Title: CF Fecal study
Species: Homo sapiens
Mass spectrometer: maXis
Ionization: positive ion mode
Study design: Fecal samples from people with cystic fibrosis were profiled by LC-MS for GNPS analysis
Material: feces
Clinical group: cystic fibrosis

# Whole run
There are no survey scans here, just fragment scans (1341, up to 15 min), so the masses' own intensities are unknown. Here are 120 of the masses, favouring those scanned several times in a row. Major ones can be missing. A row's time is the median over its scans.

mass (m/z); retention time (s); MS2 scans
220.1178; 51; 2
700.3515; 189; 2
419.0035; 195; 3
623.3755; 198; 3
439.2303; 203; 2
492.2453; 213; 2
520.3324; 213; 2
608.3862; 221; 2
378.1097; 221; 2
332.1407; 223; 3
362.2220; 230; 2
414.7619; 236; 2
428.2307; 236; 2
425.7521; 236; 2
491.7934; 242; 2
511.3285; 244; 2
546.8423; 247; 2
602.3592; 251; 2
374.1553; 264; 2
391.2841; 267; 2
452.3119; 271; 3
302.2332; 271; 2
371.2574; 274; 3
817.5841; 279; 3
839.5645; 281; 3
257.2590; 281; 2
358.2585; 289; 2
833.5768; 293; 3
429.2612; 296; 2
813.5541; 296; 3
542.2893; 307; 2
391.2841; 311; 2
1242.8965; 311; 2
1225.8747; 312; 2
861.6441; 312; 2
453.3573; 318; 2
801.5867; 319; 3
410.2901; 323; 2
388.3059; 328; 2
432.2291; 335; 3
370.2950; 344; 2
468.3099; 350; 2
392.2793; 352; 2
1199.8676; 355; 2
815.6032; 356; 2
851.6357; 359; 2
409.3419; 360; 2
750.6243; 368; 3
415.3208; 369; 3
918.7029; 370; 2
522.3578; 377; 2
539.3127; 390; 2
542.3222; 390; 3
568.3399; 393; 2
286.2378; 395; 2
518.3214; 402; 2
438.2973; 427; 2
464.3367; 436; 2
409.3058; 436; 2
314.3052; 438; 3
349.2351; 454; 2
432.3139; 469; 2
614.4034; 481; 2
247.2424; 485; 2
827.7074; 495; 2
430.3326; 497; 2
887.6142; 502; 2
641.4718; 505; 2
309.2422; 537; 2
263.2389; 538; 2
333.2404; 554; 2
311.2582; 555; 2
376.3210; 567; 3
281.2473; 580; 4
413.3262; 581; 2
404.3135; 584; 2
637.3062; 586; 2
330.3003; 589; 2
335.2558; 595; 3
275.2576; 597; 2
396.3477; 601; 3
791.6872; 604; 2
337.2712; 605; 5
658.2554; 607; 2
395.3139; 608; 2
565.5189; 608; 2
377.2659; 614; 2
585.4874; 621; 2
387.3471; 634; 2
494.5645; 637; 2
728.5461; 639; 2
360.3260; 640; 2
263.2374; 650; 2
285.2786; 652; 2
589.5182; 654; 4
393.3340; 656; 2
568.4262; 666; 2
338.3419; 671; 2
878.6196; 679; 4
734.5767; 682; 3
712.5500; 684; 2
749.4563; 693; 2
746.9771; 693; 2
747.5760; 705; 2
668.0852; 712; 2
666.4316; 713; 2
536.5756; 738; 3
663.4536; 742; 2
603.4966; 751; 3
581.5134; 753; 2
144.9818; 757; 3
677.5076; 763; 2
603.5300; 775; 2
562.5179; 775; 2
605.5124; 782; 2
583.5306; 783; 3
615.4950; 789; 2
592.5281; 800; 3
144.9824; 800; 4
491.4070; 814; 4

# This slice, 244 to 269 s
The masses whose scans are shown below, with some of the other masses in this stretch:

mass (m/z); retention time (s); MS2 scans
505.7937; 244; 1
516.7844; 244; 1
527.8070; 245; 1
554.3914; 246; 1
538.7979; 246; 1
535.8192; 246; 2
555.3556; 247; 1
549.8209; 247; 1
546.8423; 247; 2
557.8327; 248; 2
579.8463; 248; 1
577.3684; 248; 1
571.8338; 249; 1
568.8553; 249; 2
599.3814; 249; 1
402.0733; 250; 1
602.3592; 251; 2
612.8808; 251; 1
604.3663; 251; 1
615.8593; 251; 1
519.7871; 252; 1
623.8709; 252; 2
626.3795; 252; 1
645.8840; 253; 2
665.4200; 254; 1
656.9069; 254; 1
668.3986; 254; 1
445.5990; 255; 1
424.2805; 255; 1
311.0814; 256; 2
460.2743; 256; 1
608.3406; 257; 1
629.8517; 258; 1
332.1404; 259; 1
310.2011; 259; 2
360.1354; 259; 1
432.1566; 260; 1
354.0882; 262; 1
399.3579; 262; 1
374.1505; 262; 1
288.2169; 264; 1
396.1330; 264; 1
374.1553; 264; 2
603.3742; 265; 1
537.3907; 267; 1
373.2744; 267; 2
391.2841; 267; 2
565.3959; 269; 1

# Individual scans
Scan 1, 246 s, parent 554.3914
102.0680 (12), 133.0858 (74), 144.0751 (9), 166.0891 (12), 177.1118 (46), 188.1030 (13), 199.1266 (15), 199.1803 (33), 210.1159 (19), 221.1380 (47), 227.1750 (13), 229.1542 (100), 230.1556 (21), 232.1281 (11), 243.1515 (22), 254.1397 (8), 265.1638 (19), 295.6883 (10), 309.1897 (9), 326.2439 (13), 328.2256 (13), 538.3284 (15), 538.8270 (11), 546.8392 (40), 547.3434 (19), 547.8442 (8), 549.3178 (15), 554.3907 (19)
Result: C28H52N5O6+; most likely C28H51N5O6 as [M+H]+. No structure assigned.
Peaks: m/z 188.1030 C7H14N3O3+; m/z 199.1803 C11H23N2O+; m/z 210.1159 C14H14N2+•; m/z 227.1750 C12H23N2O2+; m/z 229.1542 C11H21N2O3+; m/z 232.1281 C9H18N3O4+; m/z 265.1638 C12H25O6+; m/z 326.2439 C17H32N3O3+; m/z 554.3907 C28H52N5O6+ precursor

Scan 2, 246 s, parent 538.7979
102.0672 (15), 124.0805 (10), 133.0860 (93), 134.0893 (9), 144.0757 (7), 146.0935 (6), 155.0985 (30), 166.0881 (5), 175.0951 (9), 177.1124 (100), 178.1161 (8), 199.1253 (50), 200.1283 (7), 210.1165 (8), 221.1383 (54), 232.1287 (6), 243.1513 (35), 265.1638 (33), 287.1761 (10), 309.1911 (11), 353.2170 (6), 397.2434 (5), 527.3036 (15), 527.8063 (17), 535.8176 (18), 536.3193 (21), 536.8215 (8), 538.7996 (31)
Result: Small ions: 144.0757 C5H10N3O2+, 133.0860 C6H13O3+. No confident formula. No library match.

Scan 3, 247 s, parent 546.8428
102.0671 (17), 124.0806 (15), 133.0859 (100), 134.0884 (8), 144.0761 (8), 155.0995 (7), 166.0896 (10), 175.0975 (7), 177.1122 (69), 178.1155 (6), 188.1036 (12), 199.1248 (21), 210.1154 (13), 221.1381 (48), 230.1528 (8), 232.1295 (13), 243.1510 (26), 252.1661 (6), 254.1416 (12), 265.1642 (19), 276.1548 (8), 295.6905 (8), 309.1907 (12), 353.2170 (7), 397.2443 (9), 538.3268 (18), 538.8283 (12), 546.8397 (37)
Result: Small ions: 144.0761 C5H10N3O2+, 133.0859 C6H13O3+. No confident formula. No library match.

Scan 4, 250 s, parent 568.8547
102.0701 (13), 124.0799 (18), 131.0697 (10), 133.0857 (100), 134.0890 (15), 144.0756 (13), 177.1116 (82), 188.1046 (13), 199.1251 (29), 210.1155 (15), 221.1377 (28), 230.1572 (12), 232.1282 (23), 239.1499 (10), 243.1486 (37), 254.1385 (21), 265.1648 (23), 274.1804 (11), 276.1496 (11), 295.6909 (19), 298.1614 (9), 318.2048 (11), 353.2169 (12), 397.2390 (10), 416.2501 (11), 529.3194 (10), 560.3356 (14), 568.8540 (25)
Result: Small ions: 144.0756 C5H10N3O2+. No confident formula. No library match.

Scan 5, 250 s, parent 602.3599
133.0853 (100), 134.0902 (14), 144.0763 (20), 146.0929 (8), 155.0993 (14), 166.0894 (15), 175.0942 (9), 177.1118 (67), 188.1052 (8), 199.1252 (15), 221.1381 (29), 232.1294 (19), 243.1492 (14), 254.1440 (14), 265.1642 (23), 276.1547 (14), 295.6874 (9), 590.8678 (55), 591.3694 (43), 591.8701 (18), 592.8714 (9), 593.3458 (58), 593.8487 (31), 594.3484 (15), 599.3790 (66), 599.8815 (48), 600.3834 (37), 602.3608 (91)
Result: Small ions: 144.0763 C5H10N3O2+. No confident formula. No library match.

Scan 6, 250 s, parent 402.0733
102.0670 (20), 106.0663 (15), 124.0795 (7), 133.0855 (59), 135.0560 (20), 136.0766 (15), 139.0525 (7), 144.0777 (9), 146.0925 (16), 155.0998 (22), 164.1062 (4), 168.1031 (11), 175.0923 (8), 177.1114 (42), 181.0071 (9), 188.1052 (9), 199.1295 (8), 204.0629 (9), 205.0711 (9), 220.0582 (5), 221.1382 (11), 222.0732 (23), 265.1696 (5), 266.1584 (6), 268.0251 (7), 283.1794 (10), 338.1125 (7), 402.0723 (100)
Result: C16H15F3N3O4S+; most likely C16H14F3N3O4S as [M+H]+. No structure assigned. Class: Benzimidazoles.
Structure candidates for C16H14F3N3O4S [M+H]+, most likely first: Cc1c(OCC(F)(F)F)ccnc1CS(=O)(=O)c1nc2ccc(O)cc2[nH]1 0.50; Cc1c(OCC(F)(F)F)cc[n+]([O-])c1CS(=O)(=O)c1nc2ccccc2[nH]1 0.09; not listed 0.41
Peaks: m/z 106.0663 C4H9FNO+; m/z 136.0766 C5H11FNO2+; m/z 139.0525 C3H11N2O2S+; m/z 146.0925 C5H12N3O2+; m/z 164.1062 C10H14NO+; m/z 205.0711 C9H10F3NO+•; m/z 268.0251 C9H9F3NO3S+; m/z 338.1125 C16H15F3N3O2+ loss of O2S; m/z 402.0723 C16H15F3N3O4S+ precursor

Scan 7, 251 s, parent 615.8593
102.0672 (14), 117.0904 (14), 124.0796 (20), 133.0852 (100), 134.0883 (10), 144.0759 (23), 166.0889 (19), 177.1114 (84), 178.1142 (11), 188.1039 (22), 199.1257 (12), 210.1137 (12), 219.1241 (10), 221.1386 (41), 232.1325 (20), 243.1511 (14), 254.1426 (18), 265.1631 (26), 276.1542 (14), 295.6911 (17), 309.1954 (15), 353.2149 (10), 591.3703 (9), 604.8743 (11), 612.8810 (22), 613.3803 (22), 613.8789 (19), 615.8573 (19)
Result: Small ions: 144.0759 C5H10N3O2+. No confident formula. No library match.

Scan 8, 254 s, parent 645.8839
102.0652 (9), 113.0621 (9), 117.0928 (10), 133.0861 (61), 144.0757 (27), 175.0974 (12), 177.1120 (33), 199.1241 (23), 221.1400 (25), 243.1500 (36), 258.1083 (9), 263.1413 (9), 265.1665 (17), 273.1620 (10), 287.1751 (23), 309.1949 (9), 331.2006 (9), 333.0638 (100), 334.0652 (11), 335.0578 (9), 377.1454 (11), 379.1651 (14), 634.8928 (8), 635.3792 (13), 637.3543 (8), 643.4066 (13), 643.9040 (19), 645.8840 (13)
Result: Small ions: 144.0757 C5H10N3O2+, 133.0861 C6H13O3+, 102.0652 C3H8N3O+. No confident formula. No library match.

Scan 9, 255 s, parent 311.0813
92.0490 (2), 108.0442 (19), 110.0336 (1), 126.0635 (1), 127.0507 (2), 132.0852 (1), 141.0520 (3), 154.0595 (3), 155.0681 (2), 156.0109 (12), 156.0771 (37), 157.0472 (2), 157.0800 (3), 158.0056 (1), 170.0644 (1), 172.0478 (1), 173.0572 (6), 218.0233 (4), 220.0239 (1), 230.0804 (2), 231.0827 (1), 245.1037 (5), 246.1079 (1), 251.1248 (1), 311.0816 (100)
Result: [M+H]+ of C12H14N4O4S, probably Sulfadimethoxine, COc1cc(NS(=O)(=O)c2ccc(N)cc2)nc(OC)n1. Class: Benzene and substituted derivatives.
Structure candidates for C12H14N4O4S [M+H]+, most likely first: Sulfadimethoxine, COc1cc(NS(=O)(=O)c2ccc(N)cc2)nc(OC)n1 0.77; sulphamoprine, COc1cc(OC)nc(NS(=O)(=O)c2ccc(N)cc2)n1 0.09; Sulfadoxine, COc1ncnc(NS(=O)(=O)c2ccc(N)cc2)c1OC 0.05; not listed 0.09
Peaks: m/z 92.0490 C6H6N+ (piece *c1ccc(N)cc1); m/z 108.0442 C6H6NO+; m/z 127.0507 C5H7N2O2+; m/z 156.0109 C6H6NO2S+ (piece *S(=O)(=O)c1ccc(N)cc1); m/z 156.0771 C6H10N3O2+ (piece *Nc1cc(OC)nc(OC)n1); m/z 173.0572 C9H7N3O+•; m/z 218.0233 C6H8N3O4S+ (piece *S(=O)(=O)Nc1cc(OC)nc(OC)n1); m/z 245.1037 C12H13N4O2+ loss of H2O2S; m/z 311.0816 C12H15N4O4S+ precursor

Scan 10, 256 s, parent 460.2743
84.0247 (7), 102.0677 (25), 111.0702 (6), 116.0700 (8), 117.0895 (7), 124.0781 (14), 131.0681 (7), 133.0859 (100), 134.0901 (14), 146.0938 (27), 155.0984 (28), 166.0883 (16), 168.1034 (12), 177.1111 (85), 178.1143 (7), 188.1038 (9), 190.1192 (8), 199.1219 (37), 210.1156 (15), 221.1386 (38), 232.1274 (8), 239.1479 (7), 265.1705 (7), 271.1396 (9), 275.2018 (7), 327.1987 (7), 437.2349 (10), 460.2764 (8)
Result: Small ions: 133.0859 C6H13O3+, 116.0700 C5H10NO2+. No confident formula. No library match.

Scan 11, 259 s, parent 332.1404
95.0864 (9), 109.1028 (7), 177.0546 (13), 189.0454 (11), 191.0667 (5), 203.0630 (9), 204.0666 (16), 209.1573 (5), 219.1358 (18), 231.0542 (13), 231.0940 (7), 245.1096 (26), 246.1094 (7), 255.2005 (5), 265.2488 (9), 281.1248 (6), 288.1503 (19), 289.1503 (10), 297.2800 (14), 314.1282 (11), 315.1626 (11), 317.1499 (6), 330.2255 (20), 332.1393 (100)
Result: C17H19FN3O3+; most likely C17H18FN3O3 as [M+H]+. No structure assigned.

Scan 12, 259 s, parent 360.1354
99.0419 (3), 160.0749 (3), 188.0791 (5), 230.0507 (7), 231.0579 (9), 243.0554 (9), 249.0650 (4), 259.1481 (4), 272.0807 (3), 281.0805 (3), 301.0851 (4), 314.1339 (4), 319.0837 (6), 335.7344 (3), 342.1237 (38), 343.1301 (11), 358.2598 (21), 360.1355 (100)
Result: [M+H]+ of C18H18FN3O4; a weak lead is O=CN1CCN(c2cc3c(cc2F)c(=O)c(C(=O)O)cn3C2CC2)CC1 or something close to it. Class: Quinolines and derivatives.
Structure candidates for C18H18FN3O4 [M+H]+, most likely first: O=CN1CCN(c2cc3c(cc2F)c(=O)c(C(=O)O)cn3C2CC2)CC1 0.27; CN1CCN(c2cc3c(cc2F)c(=O)c(C(=O)O)cn3C2CC2)CC1=O 0.24; O=C1CCN(c2cc3c(cc2F)c(=O)c(C(=O)O)cn3C2CC2)CCN1 0.09; not listed 0.40
Peaks: m/z 160.0749 C10H10NO+; m/z 249.0650 C15H9N2O2+; m/z 259.1481 C15H18FN3+•; m/z 272.0807 C17H10N3O+; m/z 281.0805 C17H13O4+ loss of CH6FN3; m/z 342.1237 C18H17FN3O3+ loss of H2O; m/z 360.1355 C18H19FN3O4+ precursor

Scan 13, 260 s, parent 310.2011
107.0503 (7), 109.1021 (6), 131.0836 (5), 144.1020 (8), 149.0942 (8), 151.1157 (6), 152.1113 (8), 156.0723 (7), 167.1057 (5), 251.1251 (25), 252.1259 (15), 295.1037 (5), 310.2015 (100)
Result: Best ion formula, uncertain: C17H28NO4+.

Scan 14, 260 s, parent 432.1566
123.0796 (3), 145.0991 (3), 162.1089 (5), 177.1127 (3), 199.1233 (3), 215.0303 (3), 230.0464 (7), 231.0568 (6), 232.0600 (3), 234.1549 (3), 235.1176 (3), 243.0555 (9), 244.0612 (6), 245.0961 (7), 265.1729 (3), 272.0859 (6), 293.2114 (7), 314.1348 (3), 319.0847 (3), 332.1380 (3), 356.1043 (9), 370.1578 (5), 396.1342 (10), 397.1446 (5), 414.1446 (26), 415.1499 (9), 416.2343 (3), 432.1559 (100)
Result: Losses from the precursor: H2O to 414.1446, 2 H2O to 396.1342. No confident formula. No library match.

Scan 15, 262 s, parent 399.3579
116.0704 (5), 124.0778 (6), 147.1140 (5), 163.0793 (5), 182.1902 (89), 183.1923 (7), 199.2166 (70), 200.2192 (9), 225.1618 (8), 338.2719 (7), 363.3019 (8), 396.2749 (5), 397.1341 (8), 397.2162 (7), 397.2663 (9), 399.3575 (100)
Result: Small ions: 116.0704 C5H10NO2+. Ranked ion formulas (unconfirmed): C23H47N2O3+, score 0.26. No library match.

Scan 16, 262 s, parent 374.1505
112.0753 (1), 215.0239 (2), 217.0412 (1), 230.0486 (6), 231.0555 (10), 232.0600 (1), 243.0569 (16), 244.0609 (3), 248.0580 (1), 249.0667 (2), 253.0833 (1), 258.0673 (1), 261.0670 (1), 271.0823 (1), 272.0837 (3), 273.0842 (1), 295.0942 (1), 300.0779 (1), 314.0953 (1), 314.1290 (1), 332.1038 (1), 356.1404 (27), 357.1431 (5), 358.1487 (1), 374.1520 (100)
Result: [M+H]+ of C19H20FN3O4; a weak lead is N-acetylciprofloxacin, CC(=O)N1CCN(c2cc3c(cc2F)c(=O)c(C(=O)O)cn3C2CC2)CC1 or something close to it. Class: Quinolines and derivatives.
Structure candidates for C19H20FN3O4 [M+H]+, most likely first: N-acetylciprofloxacin, CC(=O)N1CCN(c2cc3c(cc2F)c(=O)c(C(=O)O)cn3C2CC2)CC1 0.39; not listed 0.61
Peaks: m/z 217.0412 C11H6FN2O2+; m/z 230.0486 C12H7FN2O2+•; m/z 231.0555 C12H8FN2O2+; m/z 243.0569 C13H8FN2O2+; m/z 249.0667 C12H10FN2O3+; m/z 356.1404 C19H19FN3O3+ loss of H2O; m/z 374.1520 C19H21FN3O4+ precursor

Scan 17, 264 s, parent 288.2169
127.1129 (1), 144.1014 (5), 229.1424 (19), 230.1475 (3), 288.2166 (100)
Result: Ion formula C15H30NO4+; adduct and structure open.
Peaks: m/z 144.1014 C7H14NO2+; m/z 229.1424 C12H21O4+ loss of C3H9N; m/z 288.2166 C15H30NO4+ precursor

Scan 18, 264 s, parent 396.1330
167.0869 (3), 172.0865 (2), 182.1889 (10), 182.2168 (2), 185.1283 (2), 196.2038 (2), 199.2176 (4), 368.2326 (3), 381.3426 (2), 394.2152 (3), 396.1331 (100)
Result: Appears at about the same time as scan 16, and the two masses fit one molecule, C19H20FN3O4, as [M+H]+ there and [M+Na]+ here. The ion is then C19H20FN3NaO4+.

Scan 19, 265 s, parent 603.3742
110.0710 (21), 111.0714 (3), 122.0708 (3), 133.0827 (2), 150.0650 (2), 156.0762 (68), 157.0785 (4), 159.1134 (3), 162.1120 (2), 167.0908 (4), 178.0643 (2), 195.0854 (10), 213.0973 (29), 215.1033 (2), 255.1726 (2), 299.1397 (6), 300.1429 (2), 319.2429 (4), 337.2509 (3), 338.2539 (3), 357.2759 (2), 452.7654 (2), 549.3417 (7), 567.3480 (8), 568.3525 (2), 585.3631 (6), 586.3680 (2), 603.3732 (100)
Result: C32H51N4O7+; most likely C32H50N4O7 as [M+H]+. No structure assigned. Class: Steroids and steroid derivatives.
Structure candidates for C32H50N4O7 [M+H]+, most likely first: CC(CCC(=O)NCC(=O)NC(Cc1cnc[nH]1)C(=O)O)C1CCC2C3C(O)CC4CC(O)CCC4(C)C3CC(O)C12C (in silico) 0.13; CC(CCC(=O)NCC(=O)NC(Cc1cnc[nH]1)C(=O)O)C1CCC2C3C(O)C(O)C4CC(O)CCC4(C)C3CCC12C (in silico) 0.08; not listed 0.79
Peaks: m/z 110.0710 C5H8N3+; m/z 122.0708 C6H8N3+; m/z 156.0762 C6H10N3O2+; m/z 159.1134 C7H15N2O2+; m/z 167.0908 C6H15O5+; m/z 195.0854 C7H15O6+; m/z 299.1397 C17H19N2O3+; m/z 319.2429 C24H31+; m/z 337.2509 C24H33O+; m/z 338.2539 C16H36NO6+; m/z 549.3417 C32H45N4O4+ loss of 3 H2O; m/z 585.3631 C32H49N4O6+ loss of H2O; m/z 603.3732 C32H51N4O7+ precursor

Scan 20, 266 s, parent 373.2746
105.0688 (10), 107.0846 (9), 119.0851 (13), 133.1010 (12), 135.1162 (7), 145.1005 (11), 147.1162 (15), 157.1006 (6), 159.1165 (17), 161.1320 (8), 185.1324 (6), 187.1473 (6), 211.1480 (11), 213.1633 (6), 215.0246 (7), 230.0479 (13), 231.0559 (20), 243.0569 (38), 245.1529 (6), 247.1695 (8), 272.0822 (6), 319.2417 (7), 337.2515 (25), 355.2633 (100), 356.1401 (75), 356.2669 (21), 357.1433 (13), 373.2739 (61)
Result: Ion formula C24H37O3+; adduct and structure open. Class: Steroids and steroid derivatives.
Peaks: m/z 105.0688 C8H9+; m/z 107.0846 C8H11+; m/z 119.0851 C9H11+; m/z 133.1010 C10H13+; m/z 135.1162 C10H15+; m/z 145.1005 C11H13+; m/z 147.1162 C11H15+; m/z 157.1006 C12H13+; m/z 159.1165 C12H15+; m/z 161.1320 C12H17+; m/z 185.1324 C14H17+; m/z 187.1473 C14H19+; m/z 211.1480 C16H19+; m/z 213.1633 C16H21+; m/z 245.1529 C16H21O2+; m/z 247.1695 C16H23O2+; m/z 319.2417 C24H31+ loss of 3 H2O; m/z 337.2515 C24H33O+ loss of 2 H2O; m/z 355.2633 C24H35O2+ loss of H2O; m/z 373.2739 C24H37O3+ precursor

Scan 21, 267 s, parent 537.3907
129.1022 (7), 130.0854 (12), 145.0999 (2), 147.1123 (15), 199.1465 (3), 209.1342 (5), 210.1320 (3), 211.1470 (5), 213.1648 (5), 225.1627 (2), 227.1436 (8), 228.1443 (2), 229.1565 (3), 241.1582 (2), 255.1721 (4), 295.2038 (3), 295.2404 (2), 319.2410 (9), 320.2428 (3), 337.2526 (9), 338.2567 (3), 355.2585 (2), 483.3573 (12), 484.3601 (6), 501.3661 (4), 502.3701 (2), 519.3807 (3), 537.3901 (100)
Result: C30H52N2O6, [M+H]+: Lys-CA or an isomer (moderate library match). CC(CCC(=O)NC(CCCCN)C(=O)O)C1CCC2C3C(O)CC4CC(O)CCC4(C)C3CC(O)C12C.
Peaks: m/z 129.1022 C6H13N2O+; m/z 130.0854 C6H12NO2+; m/z 147.1123 C6H15N2O2+; m/z 211.1470 C16H19+; m/z 225.1627 C17H21+; m/z 227.1436 C16H19O+; m/z 241.1582 C17H21O+; m/z 295.2038 C21H27O+; m/z 295.2404 C22H31+; m/z 355.2585 C19H35N2O4+; m/z 483.3573 C30H47N2O3+ loss of 3 H2O; m/z 484.3601 C27H50NO6+ loss of C3H3N; m/z 501.3661 C30H49N2O4+ loss of 2 H2O; m/z 519.3807 C30H51N2O5+ loss of H2O; m/z 537.3901 C30H53N2O6+ precursor

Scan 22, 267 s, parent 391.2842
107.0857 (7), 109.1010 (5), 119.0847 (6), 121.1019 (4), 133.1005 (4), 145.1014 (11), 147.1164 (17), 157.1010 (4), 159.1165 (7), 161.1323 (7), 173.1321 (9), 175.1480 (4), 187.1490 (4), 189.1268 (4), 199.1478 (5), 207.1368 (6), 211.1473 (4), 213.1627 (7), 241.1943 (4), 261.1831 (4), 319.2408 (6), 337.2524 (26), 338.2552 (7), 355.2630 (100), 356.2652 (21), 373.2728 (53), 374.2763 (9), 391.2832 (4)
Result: Ion formula C24H39O4+; adduct and structure open. Class: Steroids and steroid derivatives.
Peaks: m/z 107.0857 C8H11+; m/z 109.1010 C8H13+; m/z 119.0847 C9H11+; m/z 121.1019 C9H13+; m/z 133.1005 C10H13+; m/z 145.1014 C11H13+; m/z 147.1164 C11H15+; m/z 157.1010 C12H13+; m/z 159.1165 C12H15+; m/z 161.1323 C12H17+; m/z 173.1321 C13H17+; m/z 199.1478 C15H19+; m/z 207.1368 C13H19O2+; m/z 211.1473 C16H19+; m/z 213.1627 C16H21+; m/z 241.1943 C18H25+; m/z 261.1831 C17H25O2+; m/z 319.2408 C24H31+; m/z 337.2524 C24H33O+ loss of 3 H2O; m/z 355.2630 C24H35O2+ loss of 2 H2O; m/z 373.2728 C24H37O3+ loss of H2O; m/z 391.2832 C24H39O4+ precursor

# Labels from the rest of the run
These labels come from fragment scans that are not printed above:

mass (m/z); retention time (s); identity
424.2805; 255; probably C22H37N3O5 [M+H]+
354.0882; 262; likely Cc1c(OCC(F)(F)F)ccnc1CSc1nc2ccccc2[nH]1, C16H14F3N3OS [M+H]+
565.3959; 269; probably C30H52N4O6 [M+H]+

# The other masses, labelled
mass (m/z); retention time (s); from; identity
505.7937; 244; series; probably an ethoxylated polymer, in a series 44.026 Da apart in neutral mass
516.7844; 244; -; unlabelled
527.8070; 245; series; probably an ethoxylated polymer, in a series 44.026 Da apart in neutral mass
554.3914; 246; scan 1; probably C28H51N5O6 [M+H]+
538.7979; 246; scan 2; unlabelled
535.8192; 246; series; probably an ethoxylated polymer, in a series 44.026 Da apart in neutral mass
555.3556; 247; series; probably an ethoxylated polymer, in a series 44.026 Da apart in neutral mass
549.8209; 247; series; probably an ethoxylated polymer, in a series 44.026 Da apart in neutral mass
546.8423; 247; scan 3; unlabelled
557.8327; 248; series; probably an ethoxylated polymer, in a series 44.026 Da apart in neutral mass
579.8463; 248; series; probably an ethoxylated polymer, in a series 44.026 Da apart in neutral mass
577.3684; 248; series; probably an ethoxylated polymer, in a series 44.026 Da apart in neutral mass
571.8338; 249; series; probably an ethoxylated polymer, in a series 44.026 Da apart in neutral mass
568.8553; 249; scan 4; unlabelled
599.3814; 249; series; probably an ethoxylated polymer, in a series 44.026 Da apart in neutral mass
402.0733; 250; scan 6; probably C16H14F3N3O4S [M+H]+
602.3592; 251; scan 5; unlabelled
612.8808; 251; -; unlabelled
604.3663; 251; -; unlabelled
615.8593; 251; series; probably an ethoxylated polymer, in a series 44.026 Da apart in neutral mass
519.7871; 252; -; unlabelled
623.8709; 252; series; probably an ethoxylated polymer, in a series 44.026 Da apart in neutral mass
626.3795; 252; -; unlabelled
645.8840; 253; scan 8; unlabelled
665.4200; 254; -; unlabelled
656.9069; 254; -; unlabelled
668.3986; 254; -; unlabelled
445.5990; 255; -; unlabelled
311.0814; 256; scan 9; likely Sulfadimethoxine, C12H14N4O4S [M+H]+, often an added standard
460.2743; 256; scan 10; unlabelled
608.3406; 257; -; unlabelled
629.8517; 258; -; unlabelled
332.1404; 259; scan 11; probably C17H18FN3O3 [M+H]+
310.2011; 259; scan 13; tentatively C17H28NO4+
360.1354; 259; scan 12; tentatively O=CN1CCN(c2cc3c(cc2F)c(=O)c(C(=O)O)cn3C2CC2)CC1 or an isomer, C18H18FN3O4 [M+H]+
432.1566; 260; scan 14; unlabelled
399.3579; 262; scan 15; unlabelled
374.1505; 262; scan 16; tentatively N-acetylciprofloxacin or an isomer, C19H20FN3O4 [M+H]+
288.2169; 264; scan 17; C15H30NO4+
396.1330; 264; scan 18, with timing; probably [M+Na]+ of the molecule that gives 374.1505 (tentatively N-acetylciprofloxacin or an isomer)
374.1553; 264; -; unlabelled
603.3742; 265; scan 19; probably C32H50N4O7 [M+H]+
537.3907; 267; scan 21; tentatively Lys-CA or an isomer, C30H52N2O6 [M+H]+
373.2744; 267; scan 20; C24H37O3+
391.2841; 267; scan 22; C24H39O4+

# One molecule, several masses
- At 262 s, 2 masses probably come from one molecule, tentatively N-acetylciprofloxacin or an isomer (C19H20FN3O4): 374.1505 [M+H]+ and 396.1330 [M+Na]+.